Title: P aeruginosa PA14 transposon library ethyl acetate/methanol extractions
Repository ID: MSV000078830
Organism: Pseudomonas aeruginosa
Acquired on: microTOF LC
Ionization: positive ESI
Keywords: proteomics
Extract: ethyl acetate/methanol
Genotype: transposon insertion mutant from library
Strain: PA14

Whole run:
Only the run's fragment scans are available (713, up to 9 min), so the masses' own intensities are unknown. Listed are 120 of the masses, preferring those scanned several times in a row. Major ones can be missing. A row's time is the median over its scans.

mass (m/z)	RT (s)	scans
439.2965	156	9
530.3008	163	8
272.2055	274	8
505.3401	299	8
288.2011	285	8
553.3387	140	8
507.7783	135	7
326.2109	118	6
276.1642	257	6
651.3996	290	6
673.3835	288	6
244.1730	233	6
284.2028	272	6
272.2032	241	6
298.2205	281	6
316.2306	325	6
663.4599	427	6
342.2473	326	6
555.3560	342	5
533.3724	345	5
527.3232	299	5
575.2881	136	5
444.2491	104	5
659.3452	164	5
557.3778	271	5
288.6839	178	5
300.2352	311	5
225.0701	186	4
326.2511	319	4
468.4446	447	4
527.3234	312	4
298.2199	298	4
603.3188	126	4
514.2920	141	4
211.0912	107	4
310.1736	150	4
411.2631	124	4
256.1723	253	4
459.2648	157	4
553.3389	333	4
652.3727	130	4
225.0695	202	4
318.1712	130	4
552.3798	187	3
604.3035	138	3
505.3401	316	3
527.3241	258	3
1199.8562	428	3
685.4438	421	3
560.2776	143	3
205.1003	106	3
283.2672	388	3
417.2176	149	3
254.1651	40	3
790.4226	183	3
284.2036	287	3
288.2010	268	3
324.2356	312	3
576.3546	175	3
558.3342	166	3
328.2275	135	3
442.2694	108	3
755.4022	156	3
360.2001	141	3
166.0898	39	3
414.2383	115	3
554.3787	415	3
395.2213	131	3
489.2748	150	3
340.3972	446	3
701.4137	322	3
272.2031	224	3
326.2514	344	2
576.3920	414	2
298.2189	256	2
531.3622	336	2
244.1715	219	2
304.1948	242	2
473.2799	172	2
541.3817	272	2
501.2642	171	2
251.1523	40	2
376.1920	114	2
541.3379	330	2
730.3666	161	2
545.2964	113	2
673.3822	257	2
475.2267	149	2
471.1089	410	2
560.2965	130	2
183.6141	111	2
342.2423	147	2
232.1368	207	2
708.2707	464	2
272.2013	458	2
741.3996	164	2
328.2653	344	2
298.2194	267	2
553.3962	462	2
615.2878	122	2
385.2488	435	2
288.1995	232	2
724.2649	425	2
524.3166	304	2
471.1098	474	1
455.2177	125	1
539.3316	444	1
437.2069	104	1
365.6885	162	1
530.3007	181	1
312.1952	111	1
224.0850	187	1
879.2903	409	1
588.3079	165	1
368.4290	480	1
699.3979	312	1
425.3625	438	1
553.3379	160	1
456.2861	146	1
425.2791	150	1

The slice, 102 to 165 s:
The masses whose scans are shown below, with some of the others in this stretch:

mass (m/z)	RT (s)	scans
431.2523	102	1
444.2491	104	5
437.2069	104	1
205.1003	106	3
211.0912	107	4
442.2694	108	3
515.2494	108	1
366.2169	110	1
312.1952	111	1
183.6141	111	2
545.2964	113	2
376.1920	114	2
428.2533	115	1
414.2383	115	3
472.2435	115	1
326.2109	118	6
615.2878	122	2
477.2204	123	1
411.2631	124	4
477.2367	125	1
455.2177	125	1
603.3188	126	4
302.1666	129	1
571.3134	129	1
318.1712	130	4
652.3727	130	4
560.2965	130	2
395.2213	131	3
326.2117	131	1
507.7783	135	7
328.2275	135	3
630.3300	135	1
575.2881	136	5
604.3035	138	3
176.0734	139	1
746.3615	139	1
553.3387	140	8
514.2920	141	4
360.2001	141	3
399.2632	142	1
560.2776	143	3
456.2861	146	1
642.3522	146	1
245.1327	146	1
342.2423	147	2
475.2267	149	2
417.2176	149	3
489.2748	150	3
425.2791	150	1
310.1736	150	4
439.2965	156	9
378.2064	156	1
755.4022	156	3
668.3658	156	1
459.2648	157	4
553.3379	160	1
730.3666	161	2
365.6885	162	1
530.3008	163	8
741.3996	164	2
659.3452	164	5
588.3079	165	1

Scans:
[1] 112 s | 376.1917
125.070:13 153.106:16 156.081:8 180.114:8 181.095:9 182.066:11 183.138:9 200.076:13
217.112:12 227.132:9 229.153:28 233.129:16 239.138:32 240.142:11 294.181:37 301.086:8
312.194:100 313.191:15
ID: Tentative composition C19H26N3O5+. This scan alone may not settle the call.

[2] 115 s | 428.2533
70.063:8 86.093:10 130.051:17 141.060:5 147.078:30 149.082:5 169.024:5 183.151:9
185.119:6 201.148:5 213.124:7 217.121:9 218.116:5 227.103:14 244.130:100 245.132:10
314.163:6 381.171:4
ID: Ion C19H34N5O6+, likely [M+H]+ of C19H33N5O6; structure open. Estimated probability 0.87. Class: Polypeptides. This scan alone may not settle the call.
Chance of each structure for C19H33N5O6 [M+H]+: CCC(C)C(NC(=O)C(C)N)C(=O)N1CCCC1C(=O)NC(CCC(N)=O)C(=O)O (in silico): 11%; CC(C)CC(NC(=O)C(C)N)C(=O)N1CCCC1C(=O)NC(CCC(N)=O)C(=O)O (in silico): 7%; none of these: 82%
Annotated peaks: 130.051 C5H8NO3+; 147.078 C5H11N2O3+; 169.024 C6H5N2O4+; 183.151 C10H19N2O+; 185.119 C10H17O3+; 201.148 C11H21O3+; 213.124 C10H17N2O3+; 217.121 C14H17O2+; 218.116 C13H16NO2+; 227.103 C10H15N2O4+; 244.130 C10H18N3O4+

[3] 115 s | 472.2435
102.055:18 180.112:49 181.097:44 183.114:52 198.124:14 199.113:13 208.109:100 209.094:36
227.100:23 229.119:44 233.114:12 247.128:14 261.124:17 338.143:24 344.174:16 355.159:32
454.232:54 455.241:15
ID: Ion C20H34N5O8+, likely [M+H]+ of C20H33N5O8; structure open. This scan alone may not settle the call. Estimated probability 0.86.
Annotated peaks: 102.055 C4H8NO2+; 180.112 C9H14N3O+; 181.097 C9H13N2O2+; 183.114 C9H15N2O2+; 198.124 C9H16N3O2+; 199.113 C14H15O+; 208.109 C10H14N3O2+; 227.100 C5H15N4O6+; 229.119 C10H17N2O4+; 233.114 C9H17N2O5+; 247.128 C10H19N2O5+; 261.124 C14H17N2O3+; 355.159 C15H23N4O6+; 454.232 C20H32N5O7+

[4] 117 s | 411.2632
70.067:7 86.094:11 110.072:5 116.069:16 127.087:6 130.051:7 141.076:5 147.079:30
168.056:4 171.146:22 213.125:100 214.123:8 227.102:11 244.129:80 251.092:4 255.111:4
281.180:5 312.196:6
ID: Tentatively CC(C)C(N)C(=O)NC(C(=O)N1CCCC1C(=O)N1CCCC1C(=O)O)C(C)C or a related isomer (C20H34N4O5, [M+H]+). This scan alone may not settle the call. Estimated probability 0.57.
Annotated peaks: 110.072 C5H8N3+; 116.069 C5H10NO2+; 127.087 C6H11N2O+; 130.051 C5H8NO3+; 141.076 C5H9N4O+; 168.056 C10H6N3+; 214.123 C14H16NO+; 227.102 C10H15N2O4+; 244.129 C10H18N3O4+; 251.092 C13H15O5+; 255.111 C10H15N4O4+; 281.180 C10H25N4O5+

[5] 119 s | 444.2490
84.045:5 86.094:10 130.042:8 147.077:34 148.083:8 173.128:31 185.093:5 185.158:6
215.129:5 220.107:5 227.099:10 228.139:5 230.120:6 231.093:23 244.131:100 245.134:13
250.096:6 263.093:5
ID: Ion C19H34N5O7+, likely [M+H]+ of C19H33N5O7; structure open. This scan alone may not settle the call. Estimated probability 0.82.
Annotated peaks: 84.045 C4H6NO+; 147.077 C5H11N2O3+; 173.128 C8H17N2O2+; 185.093 C8H13N2O3+; 220.107 C11H14N3O2+; 227.099 C5H15N4O6+; 228.139 C15H18NO+

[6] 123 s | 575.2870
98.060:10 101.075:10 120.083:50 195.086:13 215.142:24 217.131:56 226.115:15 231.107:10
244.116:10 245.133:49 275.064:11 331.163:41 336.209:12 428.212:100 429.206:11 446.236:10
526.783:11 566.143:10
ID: Tentatively NC(=O)CCC(NC(=O)C1CCCN1C(=O)C1CCCN1C(=O)C(N)Cc1ccccc1)C(=O)NC(CO)C(=O)O or a related isomer (C27H38N6O8, [M+H]+). Estimated probability 0.70. Class: Polypeptides. This scan alone may not settle the call.
Annotated peaks: 98.060 C5H8NO+; 120.083 C8H10N+; 226.115 C5H16N5O5+; 336.209 C21H26N3O+

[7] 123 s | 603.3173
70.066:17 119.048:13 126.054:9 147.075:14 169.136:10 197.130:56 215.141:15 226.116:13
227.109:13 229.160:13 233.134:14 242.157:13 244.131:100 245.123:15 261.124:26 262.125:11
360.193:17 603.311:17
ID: Ion C29H43N6O8+, likely [M+H]+ of C29H42N6O8; structure open. Estimated probability 0.74.
Chance of each structure for C29H42N6O8 [M+H]+: CC(C)C(N)C(=O)N1CCCC1C(=O)NC(Cc1ccc(O)cc1)C(=O)N1CCCC1C(=O)NC(CCC(N)=O)C(=O)O: 39%; CC(C)C(NC(=O)C1CCCN1)C(=O)NC(Cc1ccc(O)cc1)C(=O)NC(CCC(N)=O)C(=O)N1CCCC1C(=O)O (in silico): 5%; none of these: 56%
Annotated peaks: 70.066 C4H8N+; 126.054 C6H8NO2+; 226.116 C5H16N5O5+; 229.160 C16H21O+; 242.157 C16H20NO+; 261.124 C14H17N2O3+; 603.311 precursor

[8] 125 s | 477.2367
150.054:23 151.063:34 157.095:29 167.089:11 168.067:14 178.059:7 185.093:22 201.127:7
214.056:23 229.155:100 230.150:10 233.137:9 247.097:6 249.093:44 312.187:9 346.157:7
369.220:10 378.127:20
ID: Ion C20H37N4O7S+, likely [M+H]+ of C20H36N4O7S; structure open. This scan alone may not settle the call. Estimated probability 0.79.
Chance of each structure for C20H36N4O7S [M+H]+: CCC(C)C(NC(=O)C1CCCN1C(=O)C(CCS(C)=O)NC(=O)C(N)C(C)O)C(=O)O (in silico): 7%; CC(C)CC(NC(=O)C1CCCN1C(=O)C(CCS(C)=O)NC(=O)C(N)C(C)O)C(=O)O (in silico): 3%; none of these: 90%
Annotated peaks: 150.054 C8H8NO2+; 157.095 C7H13N2O2+; 167.089 C10H15S+; 185.093 C8H13N2O3+; 201.127 C14H17O+; 229.155 C11H21N2O3+; 230.150 C10H20N3O3+

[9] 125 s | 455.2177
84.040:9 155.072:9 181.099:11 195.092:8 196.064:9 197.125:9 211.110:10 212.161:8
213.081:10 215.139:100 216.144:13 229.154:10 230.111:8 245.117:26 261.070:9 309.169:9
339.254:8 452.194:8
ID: Ion C20H31N4O8+, likely [M+H]+ of C20H30N4O8; structure open. This scan alone may not settle the call. Estimated probability 0.87.
Chance of each structure for C20H30N4O8 [M+H]+: CC(C)C(NC(=O)C1CCCN1C(=O)C(CCC(=O)O)NC(=O)C1CCC(=O)N1)C(=O)O (in silico): 18%; none of these: 82%
Annotated peaks: 155.072 C8H11O3+; 181.099 C14H13+; 195.092 C13H11N2+; 197.125 C5H17N4O4+; 213.081 C4H13N4O6+; 215.139 C10H19N2O3+; 229.154 C11H21N2O3+; 230.111 C9H16N3O4+; 245.117 C15H17O3+; 261.070 C9H13N2O7+

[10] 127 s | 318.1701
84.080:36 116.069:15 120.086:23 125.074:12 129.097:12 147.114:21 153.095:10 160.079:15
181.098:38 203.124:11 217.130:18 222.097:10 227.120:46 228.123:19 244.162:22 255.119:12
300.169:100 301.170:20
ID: Tentative composition C18H24NO4+. This scan alone may not settle the call. Some main peaks are unassigned, so the spectrum may be mixed.

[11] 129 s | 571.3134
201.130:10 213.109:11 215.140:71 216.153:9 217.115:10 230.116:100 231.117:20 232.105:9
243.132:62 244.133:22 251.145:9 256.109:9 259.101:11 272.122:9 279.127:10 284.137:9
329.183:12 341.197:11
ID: Ion C25H43N6O9+, likely [M+H]+ of C25H42N6O9; structure open. This scan alone may not settle the call. Estimated probability 0.89.
Chance of each structure for C25H42N6O9 [M+H]+: CCC(C)C(NC(=O)C(N)CCC(=O)O)C(=O)NC(C(=O)N1CCCC1C(=O)NC(CC(N)=O)C(=O)O)C(C)C: 40%; none of these: 60%
Annotated peaks: 215.140 C10H19N2O3+; 232.105 C7H14N5O4+

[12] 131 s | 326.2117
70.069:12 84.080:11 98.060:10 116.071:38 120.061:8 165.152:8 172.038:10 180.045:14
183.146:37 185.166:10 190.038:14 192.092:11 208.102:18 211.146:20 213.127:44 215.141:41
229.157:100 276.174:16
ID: Tentative composition C16H28N3O4+. This scan alone may not settle the call. Estimated probability 0.79.
Chance of each structure for C16H27N3O4 [M+H]+: Pro-Ile-Pro, CCC(C)C(NC(=O)C1CCCN1)C(=O)N1CCCC1C(=O)O: 15%; Pro-Leu-Pro, CC(C)CC(NC(=O)C1CCCN1)C(=O)N1CCCC1C(=O)O: 13%; Pro-Pro-Ile, CCC(C)C(NC(=O)C1CCCN1C(=O)C1CCCN1)C(=O)O: 3%; none of these: 69%
Annotated peaks: 84.080 C5H10N+; 98.060 C5H8NO+; 116.071 C5H10NO2+; 172.038 C10H6NO2+; 185.166 C10H21N2O+; 211.146 C11H19N2O2+; 213.127 C15H17O+

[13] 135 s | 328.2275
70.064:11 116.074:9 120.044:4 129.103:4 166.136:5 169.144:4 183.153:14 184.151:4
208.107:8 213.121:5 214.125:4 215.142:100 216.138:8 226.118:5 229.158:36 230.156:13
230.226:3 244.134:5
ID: Ion C16H30N3O4+, likely [M+H]+ of C16H29N3O4; structure open. This scan alone may not settle the call. Estimated probability 0.84.
Chance of each structure for C16H29N3O4 [M+H]+: Ile-Pro-Val, CCC(C)C(N)C(=O)N1CCCC1C(=O)NC(C(=O)O)C(C)C: 13%; Diprotin B, CC(C)CC(NC(=O)C1CCCN1C(=O)C(N)C(C)C)C(=O)O: 9%; CCC(C)C(NC(=O)C1CCCN1C(=O)C(N)C(C)C)C(=O)O: 7%; Leu-Pro-Val, CC(C)CC(N)C(=O)N1CCCC1C(=O)NC(C(=O)O)C(C)C: 3%; none of these: 68%
Annotated peaks: 70.064 C4H8N+; 120.044 C7H6NO+; 213.121 C10H17N2O3+; 214.125 C14H16NO+; 215.142 C15H19O+; 216.138 C14H18NO+; 226.118 C10H16N3O3+; 230.156 C15H20NO+

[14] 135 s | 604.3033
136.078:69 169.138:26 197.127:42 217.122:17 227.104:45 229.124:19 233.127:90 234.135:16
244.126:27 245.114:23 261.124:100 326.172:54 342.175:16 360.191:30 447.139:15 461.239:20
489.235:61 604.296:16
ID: Ion C29H42N5O9+, likely [M+H]+ of C29H41N5O9; structure open. This scan alone may not settle the call. Estimated probability 0.85.
Chance of each structure for C29H41N5O9 [M+H]+: beta-casochemotide-1, CC(C)C(NC(=O)C1CCCN1C(=O)C(N)Cc1ccc(O)cc1)C(=O)NC(CCC(=O)O)C(=O)N1CCCC1C(=O)O: 43%; none of these: 57%
Annotated peaks: 217.122 C14H17O2+; 227.104 C10H15N2O4+; 229.124 C15H17O2+; 245.114 C10H17N2O5+; 447.139 C21H23N2O9+; 489.235 C24H33N4O7+; 604.296 precursor

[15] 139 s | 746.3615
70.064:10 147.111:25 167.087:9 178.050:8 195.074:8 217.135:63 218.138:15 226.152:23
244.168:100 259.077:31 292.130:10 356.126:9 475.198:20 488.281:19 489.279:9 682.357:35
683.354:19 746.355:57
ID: Tentative composition C35H52N7O9S+. This scan alone may not settle the call. Estimated probability 0.70.
Chance of each structure for C35H51N7O9S [M+H]+: CS(=O)CCC(NC(=O)C1CCC(=O)N1)C(=O)N1CCCC1C(=O)NC(Cc1ccccc1)C(=O)N1CCCC1C(=O)NC(CCCCN)C(=O)O (in silico): 12%; none of these: 88%
Annotated peaks: 70.064 C4H8N+; 226.152 C6H20N5O4+; 746.355 precursor

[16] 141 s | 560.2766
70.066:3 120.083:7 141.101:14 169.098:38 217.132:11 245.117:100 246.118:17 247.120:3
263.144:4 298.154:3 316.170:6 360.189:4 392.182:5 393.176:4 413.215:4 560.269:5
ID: [M+H]+ of C27H37N5O8; probably CC(N)C(=O)N1CCCC1C(=O)NC(Cc1ccccc1)C(=O)N1CCCC1C(=O)NC(CCC(=O)O)C(=O)O or a near isomer. Estimated probability 0.76. Class: Polypeptides.
Annotated peaks: 141.101 C7H13N2O+; 169.098 C8H13N2O2+; 217.132 C13H17N2O+; 245.117 C15H17O3+; 560.269 precursor

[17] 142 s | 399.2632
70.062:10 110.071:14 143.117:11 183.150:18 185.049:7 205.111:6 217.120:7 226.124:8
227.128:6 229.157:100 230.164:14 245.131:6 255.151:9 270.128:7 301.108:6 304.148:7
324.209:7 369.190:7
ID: Ion C19H35N4O5+, likely [M+H]+ of C19H34N4O5; structure open. This scan alone may not settle the call. Estimated probability 0.75.
Chance of each structure for C19H34N4O5 [M+H]+: CCC(C)C(NC(=O)C1CCCN1C(=O)C(NC(=O)C(C)N)C(C)C)C(=O)O: 18%; none of these: 82%
Annotated peaks: 110.071 C5H8N3+; 143.117 C7H15N2O+; 183.150 C10H19N2O+; 227.128 C12H19O4+; 255.151 C16H19N2O+

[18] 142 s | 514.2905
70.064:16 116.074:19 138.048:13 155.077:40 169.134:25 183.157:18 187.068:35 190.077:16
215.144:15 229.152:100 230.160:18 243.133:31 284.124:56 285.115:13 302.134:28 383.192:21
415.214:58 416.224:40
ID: Ion C23H40N5O8+, likely [M+H]+ of C23H39N5O8; structure open. This scan alone may not settle the call. Estimated probability 0.90.
Annotated peaks: 70.064 C4H8N+; 169.134 C9H17N2O+; 215.144 C15H19O+; 229.152 C11H21N2O3+; 230.160 C9H20N5O2+; 284.124 C12H18N3O5+; 383.192 C17H27N4O6+; 416.224 C20H34NO8+

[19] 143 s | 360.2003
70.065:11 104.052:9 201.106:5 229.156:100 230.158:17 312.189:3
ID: Tentative composition C16H30N3O4S+. This scan alone may not settle the call. Estimated probability 0.57.
Chance of each structure for C16H29N3O4S [M+H]+: Met-Pro-Ile, CCC(C)C(NC(=O)C1CCCN1C(=O)C(N)CCSC)C(=O)O: 21%; Met-Pro-Leu, CSCCC(N)C(=O)N1CCCC1C(=O)NC(CC(C)C)C(=O)O: 6%; CSCCC(N)C(=O)N1CCC(C(=O)NC(C(=O)O)C(C)C)CC1: 3%; none of these: 70%
Annotated peaks: 70.065 C4H8N+; 104.052 C4H10NS+; 201.106 C9H17N2OS+; 229.156 C11H21N2O3+

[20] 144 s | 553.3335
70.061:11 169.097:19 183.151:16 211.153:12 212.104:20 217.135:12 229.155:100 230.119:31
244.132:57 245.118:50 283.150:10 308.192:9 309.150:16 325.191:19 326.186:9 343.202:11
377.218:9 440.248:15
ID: Ion C26H45N6O7+, likely [M+H]+ of C26H44N6O7; structure open. This scan alone may not settle the call. Estimated probability 0.81.
Annotated peaks: 169.097 C8H13N2O2+; 183.151 C10H19N2O+; 212.104 C9H14N3O3+; 217.135 C13H17N2O+; 229.155 C11H21N2O3+; 230.119 C14H16NO2+; 244.132 C15H18NO2+; 308.192 C11H26N5O5+; 309.150 C9H21N6O6+; 440.248 C20H34N5O6+

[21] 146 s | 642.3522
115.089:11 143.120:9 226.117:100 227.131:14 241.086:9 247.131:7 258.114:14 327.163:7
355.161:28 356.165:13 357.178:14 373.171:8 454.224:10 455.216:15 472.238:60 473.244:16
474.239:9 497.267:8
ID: Tentative composition C28H48N7O10+. This scan alone may not settle the call. Estimated probability 0.66.
Annotated peaks: 143.120 C7H15N2O+; 226.117 C10H16N3O3+; 227.131 C13H15N4+; 474.239 C22H36NO10+; 497.267 C22H37N6O7+

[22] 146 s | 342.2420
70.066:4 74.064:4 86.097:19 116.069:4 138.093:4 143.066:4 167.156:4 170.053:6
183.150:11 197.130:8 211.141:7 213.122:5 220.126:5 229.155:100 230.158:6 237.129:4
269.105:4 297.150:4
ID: Tentatively diprotin A, CCC(C)C(N)C(=O)N1CCCC1C(=O)NC(C(=O)O)C(C)CC or a related isomer (C17H31N3O4, [M+H]+). This scan alone may not settle the call. Estimated probability 0.51.
Chance of each structure for C17H31N3O4 [M+H]+: diprotin A, CCC(C)C(N)C(=O)N1CCCC1C(=O)NC(C(=O)O)C(C)CC: 17%; Leu-Pro-Ile, CCC(C)C(NC(=O)C1CCCN1C(=O)C(N)CC(C)C)C(=O)O: 3%; Ile-Pro-Leu, CCC(C)C(N)C(=O)N1CCCC1C(=O)NC(CC(C)C)C(=O)O: 3%; none of these: 77%
Annotated peaks: 86.097 C5H12N+; 138.093 C8H12NO+; 167.156 C10H19N2+; 183.150 C10H19N2O+; 213.122 C10H17N2O3+; 229.155 C11H21N2O3+

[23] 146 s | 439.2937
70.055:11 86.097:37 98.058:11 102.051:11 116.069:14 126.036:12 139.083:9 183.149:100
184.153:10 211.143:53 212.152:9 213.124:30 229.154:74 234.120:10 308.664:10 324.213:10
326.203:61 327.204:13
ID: Ion C22H39N4O5+, likely [M+H]+ of C22H38N4O5; structure open. Estimated probability 0.88. Class: Polypeptides. This scan alone may not settle the call.
Chance of each structure for C22H38N4O5 [M+H]+: CCC(C)C(N)C(=O)N1CCCC1C(=O)NC(CC(C)C)C(=O)N1CCCC1C(=O)O (in silico): 6%; CC(C)CC(N)C(=O)N1CCCC1C(=O)NC(CC(C)C)C(=O)N1CCCC1C(=O)O (in silico): 5%; CCC(C)C(NC(=O)C1CCCN1C(=O)C(N)CC(C)C)C(=O)N1CCCC1C(=O)O (in silico): 3%; none of these: 86%
Annotated peaks: 86.097 C5H12N+; 183.149 C10H19N2O+; 211.143 C11H19N2O2+; 213.124 C10H17N2O3+; 229.154 C11H21N2O3+; 324.213 C18H30NO4+; 326.203 C16H28N3O4+

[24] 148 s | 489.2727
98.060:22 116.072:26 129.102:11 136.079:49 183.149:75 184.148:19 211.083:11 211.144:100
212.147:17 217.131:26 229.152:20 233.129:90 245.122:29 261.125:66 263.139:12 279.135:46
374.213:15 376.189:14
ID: Tentatively CC(C)CC(N)C(=O)N1CCCC1C(=O)NC(Cc1ccc(O)cc1)C(=O)N1CCCC1C(=O)O or a related isomer (C25H36N4O6, [M+H]+). Estimated probability 0.52. Class: Polypeptides.
Chance of each structure for C25H36N4O6 [M+H]+: CC(C)CC(N)C(=O)N1CCCC1C(=O)NC(Cc1ccc(O)cc1)C(=O)N1CCCC1C(=O)O: 34%; CCC(C)C(N)C(=O)N1CCCC1C(=O)NC(Cc1ccc(O)cc1)C(=O)N1CCCC1C(=O)O (in silico): 6%; none of these: 60%
Annotated peaks: 98.060 C5H8NO+; 116.072 C5H10NO2+; 129.102 C6H13N2O+; 183.149 C10H19N2O+; 211.083 C8H11N4O3+; 211.144 C11H19N2O2+; 217.131 C8H17N4O3+; 233.129 C13H17N2O2+; 245.122 C9H17N4O4+; 263.139 C14H19N2O3+

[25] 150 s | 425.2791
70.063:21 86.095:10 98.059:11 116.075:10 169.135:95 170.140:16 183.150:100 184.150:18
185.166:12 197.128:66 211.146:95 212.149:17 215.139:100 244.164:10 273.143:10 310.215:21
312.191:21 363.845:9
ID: Ion C21H37N4O5+, likely [M+H]+ of C21H36N4O5; structure open. This scan alone may not settle the call. Estimated probability 0.87.
Chance of each structure for C21H36N4O5 [M+H]+: CC(C)CC(N)C(=O)N1CCCC1C(=O)NC(C(=O)N1CCCC1C(=O)O)C(C)C (in silico): 12%; CCC(C)C(N)C(=O)N1CCCC1C(=O)NC(C(=O)N1CCCC1C(=O)O)C(C)C (in silico): 4%; none of these: 84%
Annotated peaks: 86.095 C5H12N+; 98.059 C5H8NO+; 169.135 C9H17N2O+; 183.150 C10H19N2O+; 185.166 C10H21N2O+; 197.128 C10H17N2O2+; 215.139 C10H19N2O3+; 244.164 C11H22N3O3+; 273.143 C12H21N2O5+; 312.191 C15H26N3O4+

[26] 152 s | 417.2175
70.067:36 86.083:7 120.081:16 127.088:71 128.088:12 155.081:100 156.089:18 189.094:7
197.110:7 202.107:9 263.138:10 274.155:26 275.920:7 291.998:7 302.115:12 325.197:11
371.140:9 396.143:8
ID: Tentative composition C21H29N4O5+. This scan alone may not settle the call. Estimated probability 0.67.
Chance of each structure for C21H28N4O5 [M+H]+: NC(Cc1ccccc1)C(=O)N1CCCC1C(=O)NCC(=O)N1CCCC1C(=O)O: 20%; NCC(=O)N1CCCC1C(=O)NC(Cc1ccccc1)C(=O)N1CCCC1C(=O)O (in silico): 4%; none of these: 76%
Annotated peaks: 70.067 C4H8N+; 120.081 C8H10N+; 127.088 C6H11N2O+; 155.081 C7H11N2O2+; 197.110 C13H13N2+; 202.107 C9H16NO4+; 263.138 C14H19N2O3+; 274.155 C15H20N3O2+

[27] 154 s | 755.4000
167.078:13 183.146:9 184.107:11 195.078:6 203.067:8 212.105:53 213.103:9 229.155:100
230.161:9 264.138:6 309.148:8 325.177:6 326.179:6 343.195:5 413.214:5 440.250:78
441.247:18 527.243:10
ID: Ion C33H55N8O12+, likely [M+H]+ of C33H54N8O12; structure open. Estimated probability 0.87.
Annotated peaks: 184.107 C8H14N3O2+; 213.103 C13H13N2O+; 229.155 C11H21N2O3+; 264.138 C18H18NO+

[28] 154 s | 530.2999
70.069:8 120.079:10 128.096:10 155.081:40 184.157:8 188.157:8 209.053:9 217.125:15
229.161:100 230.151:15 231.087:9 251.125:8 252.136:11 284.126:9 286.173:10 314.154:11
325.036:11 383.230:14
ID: Tentatively CCC(C)C(NC(=O)C1CCCN1C(=O)CNC(=O)C1CCCN1C(=O)C(N)Cc1ccccc1)C(=O)O or a related isomer (C27H39N5O6, [M+H]+). Estimated probability 0.51. Class: Polypeptides. This scan alone may not settle the call.
Chance of each structure for C27H39N5O6 [M+H]+: CCC(C)C(NC(=O)C1CCCN1C(=O)CNC(=O)C1CCCN1C(=O)C(N)Cc1ccccc1)C(=O)O: 29%; CC(C)CC(NC(=O)C1CCCN1C(=O)CNC(=O)C1CCCN1C(=O)C(N)Cc1ccccc1)C(=O)O (in silico): 7%; CCC(C)C(NC(=O)C1CCCN1C(=O)C(Cc1ccccc1)NC(=O)C1CCCN1C(=O)CN)C(=O)O: 3%; none of these: 61%
Annotated peaks: 120.079 C8H10N+; 155.081 C7H11N2O2+; 209.053 C4H9N4O6+; 217.125 C14H17O2+; 229.161 C16H21O+; 230.151 C10H20N3O3+

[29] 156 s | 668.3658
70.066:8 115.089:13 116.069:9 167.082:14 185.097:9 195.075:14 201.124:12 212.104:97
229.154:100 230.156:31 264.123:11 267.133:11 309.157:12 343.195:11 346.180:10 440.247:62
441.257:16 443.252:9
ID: Ion C30H50N7O10+, likely [M+H]+ of C30H49N7O10; structure open. This scan alone may not settle the call. Estimated probability 0.76.
Annotated peaks: 70.066 C4H8N+; 167.082 C8H11N2O2+; 201.124 C9H17N2O3+; 212.104 C9H14N3O3+; 229.154 C11H21N2O3+

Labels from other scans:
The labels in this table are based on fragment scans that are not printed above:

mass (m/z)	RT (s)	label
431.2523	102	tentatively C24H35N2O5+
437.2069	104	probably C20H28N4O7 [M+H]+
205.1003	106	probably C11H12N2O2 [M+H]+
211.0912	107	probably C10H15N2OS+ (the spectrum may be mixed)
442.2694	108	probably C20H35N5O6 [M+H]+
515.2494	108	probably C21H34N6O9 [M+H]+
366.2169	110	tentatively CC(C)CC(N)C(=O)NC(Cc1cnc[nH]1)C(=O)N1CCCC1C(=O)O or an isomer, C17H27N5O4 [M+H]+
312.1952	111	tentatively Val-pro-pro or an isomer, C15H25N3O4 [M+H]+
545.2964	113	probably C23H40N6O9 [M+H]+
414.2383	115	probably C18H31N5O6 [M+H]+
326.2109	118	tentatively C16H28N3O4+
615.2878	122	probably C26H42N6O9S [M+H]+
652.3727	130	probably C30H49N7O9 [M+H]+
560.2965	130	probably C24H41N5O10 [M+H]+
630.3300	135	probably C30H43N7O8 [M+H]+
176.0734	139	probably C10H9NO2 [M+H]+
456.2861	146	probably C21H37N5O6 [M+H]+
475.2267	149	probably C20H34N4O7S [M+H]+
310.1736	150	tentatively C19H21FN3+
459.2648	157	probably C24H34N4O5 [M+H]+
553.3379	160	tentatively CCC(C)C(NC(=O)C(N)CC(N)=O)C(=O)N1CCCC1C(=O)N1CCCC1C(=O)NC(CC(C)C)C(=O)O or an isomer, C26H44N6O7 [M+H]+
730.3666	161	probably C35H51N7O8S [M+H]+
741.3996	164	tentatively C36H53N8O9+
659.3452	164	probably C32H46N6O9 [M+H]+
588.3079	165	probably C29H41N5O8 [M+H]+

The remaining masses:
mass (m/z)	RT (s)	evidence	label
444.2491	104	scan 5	probably C19H33N5O7 [M+H]+
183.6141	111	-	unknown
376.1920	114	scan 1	tentatively C19H26N3O5+
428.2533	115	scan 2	probably C19H33N5O6 [M+H]+
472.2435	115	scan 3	probably C20H33N5O8 [M+H]+
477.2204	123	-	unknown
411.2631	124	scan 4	tentatively CC(C)C(N)C(=O)NC(C(=O)N1CCCC1C(=O)N1CCCC1C(=O)O)C(C)C or an isomer, C20H34N4O5 [M+H]+
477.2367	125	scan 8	probably C20H36N4O7S [M+H]+
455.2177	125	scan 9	probably C20H30N4O8 [M+H]+
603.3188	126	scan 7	probably C29H42N6O8 [M+H]+
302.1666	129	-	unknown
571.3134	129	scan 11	probably C25H42N6O9 [M+H]+
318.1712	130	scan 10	tentatively C18H24NO4+ (the spectrum may be mixed)
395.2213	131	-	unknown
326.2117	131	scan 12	tentatively C16H28N3O4+
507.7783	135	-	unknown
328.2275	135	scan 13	probably C16H29N3O4 [M+H]+
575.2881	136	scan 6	tentatively NC(=O)CCC(NC(=O)C1CCCN1C(=O)C1CCCN1C(=O)C(N)Cc1ccccc1)C(=O)NC(CO)C(=O)O or an isomer, C27H38N6O8 [M+H]+
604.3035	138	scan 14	probably C29H41N5O9 [M+H]+
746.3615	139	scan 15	tentatively C35H52N7O9S+
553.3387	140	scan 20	probably C26H44N6O7 [M+H]+
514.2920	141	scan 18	probably C23H39N5O8 [M+H]+
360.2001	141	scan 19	tentatively C16H30N3O4S+
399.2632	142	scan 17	probably C19H34N4O5 [M+H]+
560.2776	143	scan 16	likely CC(N)C(=O)N1CCCC1C(=O)NC(Cc1ccccc1)C(=O)N1CCCC1C(=O)NC(CCC(=O)O)C(=O)O or an isomer, C27H37N5O8 [M+H]+
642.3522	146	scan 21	tentatively C28H48N7O10+
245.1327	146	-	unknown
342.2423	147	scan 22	tentatively diprotin A or an isomer, C17H31N3O4 [M+H]+
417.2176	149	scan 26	tentatively C21H29N4O5+
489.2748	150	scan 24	tentatively CC(C)CC(N)C(=O)N1CCCC1C(=O)NC(Cc1ccc(O)cc1)C(=O)N1CCCC1C(=O)O or an isomer, C25H36N4O6 [M+H]+
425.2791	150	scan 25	probably C21H36N4O5 [M+H]+
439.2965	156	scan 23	probably C22H38N4O5 [M+H]+
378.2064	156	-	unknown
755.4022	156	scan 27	probably C33H54N8O12 [M+H]+
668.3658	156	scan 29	probably C30H49N7O10 [M+H]+
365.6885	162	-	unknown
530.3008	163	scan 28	tentatively CCC(C)C(NC(=O)C1CCCN1C(=O)CNC(=O)C1CCCN1C(=O)C(N)Cc1ccccc1)C(=O)O or an isomer, C27H39N5O6 [M+H]+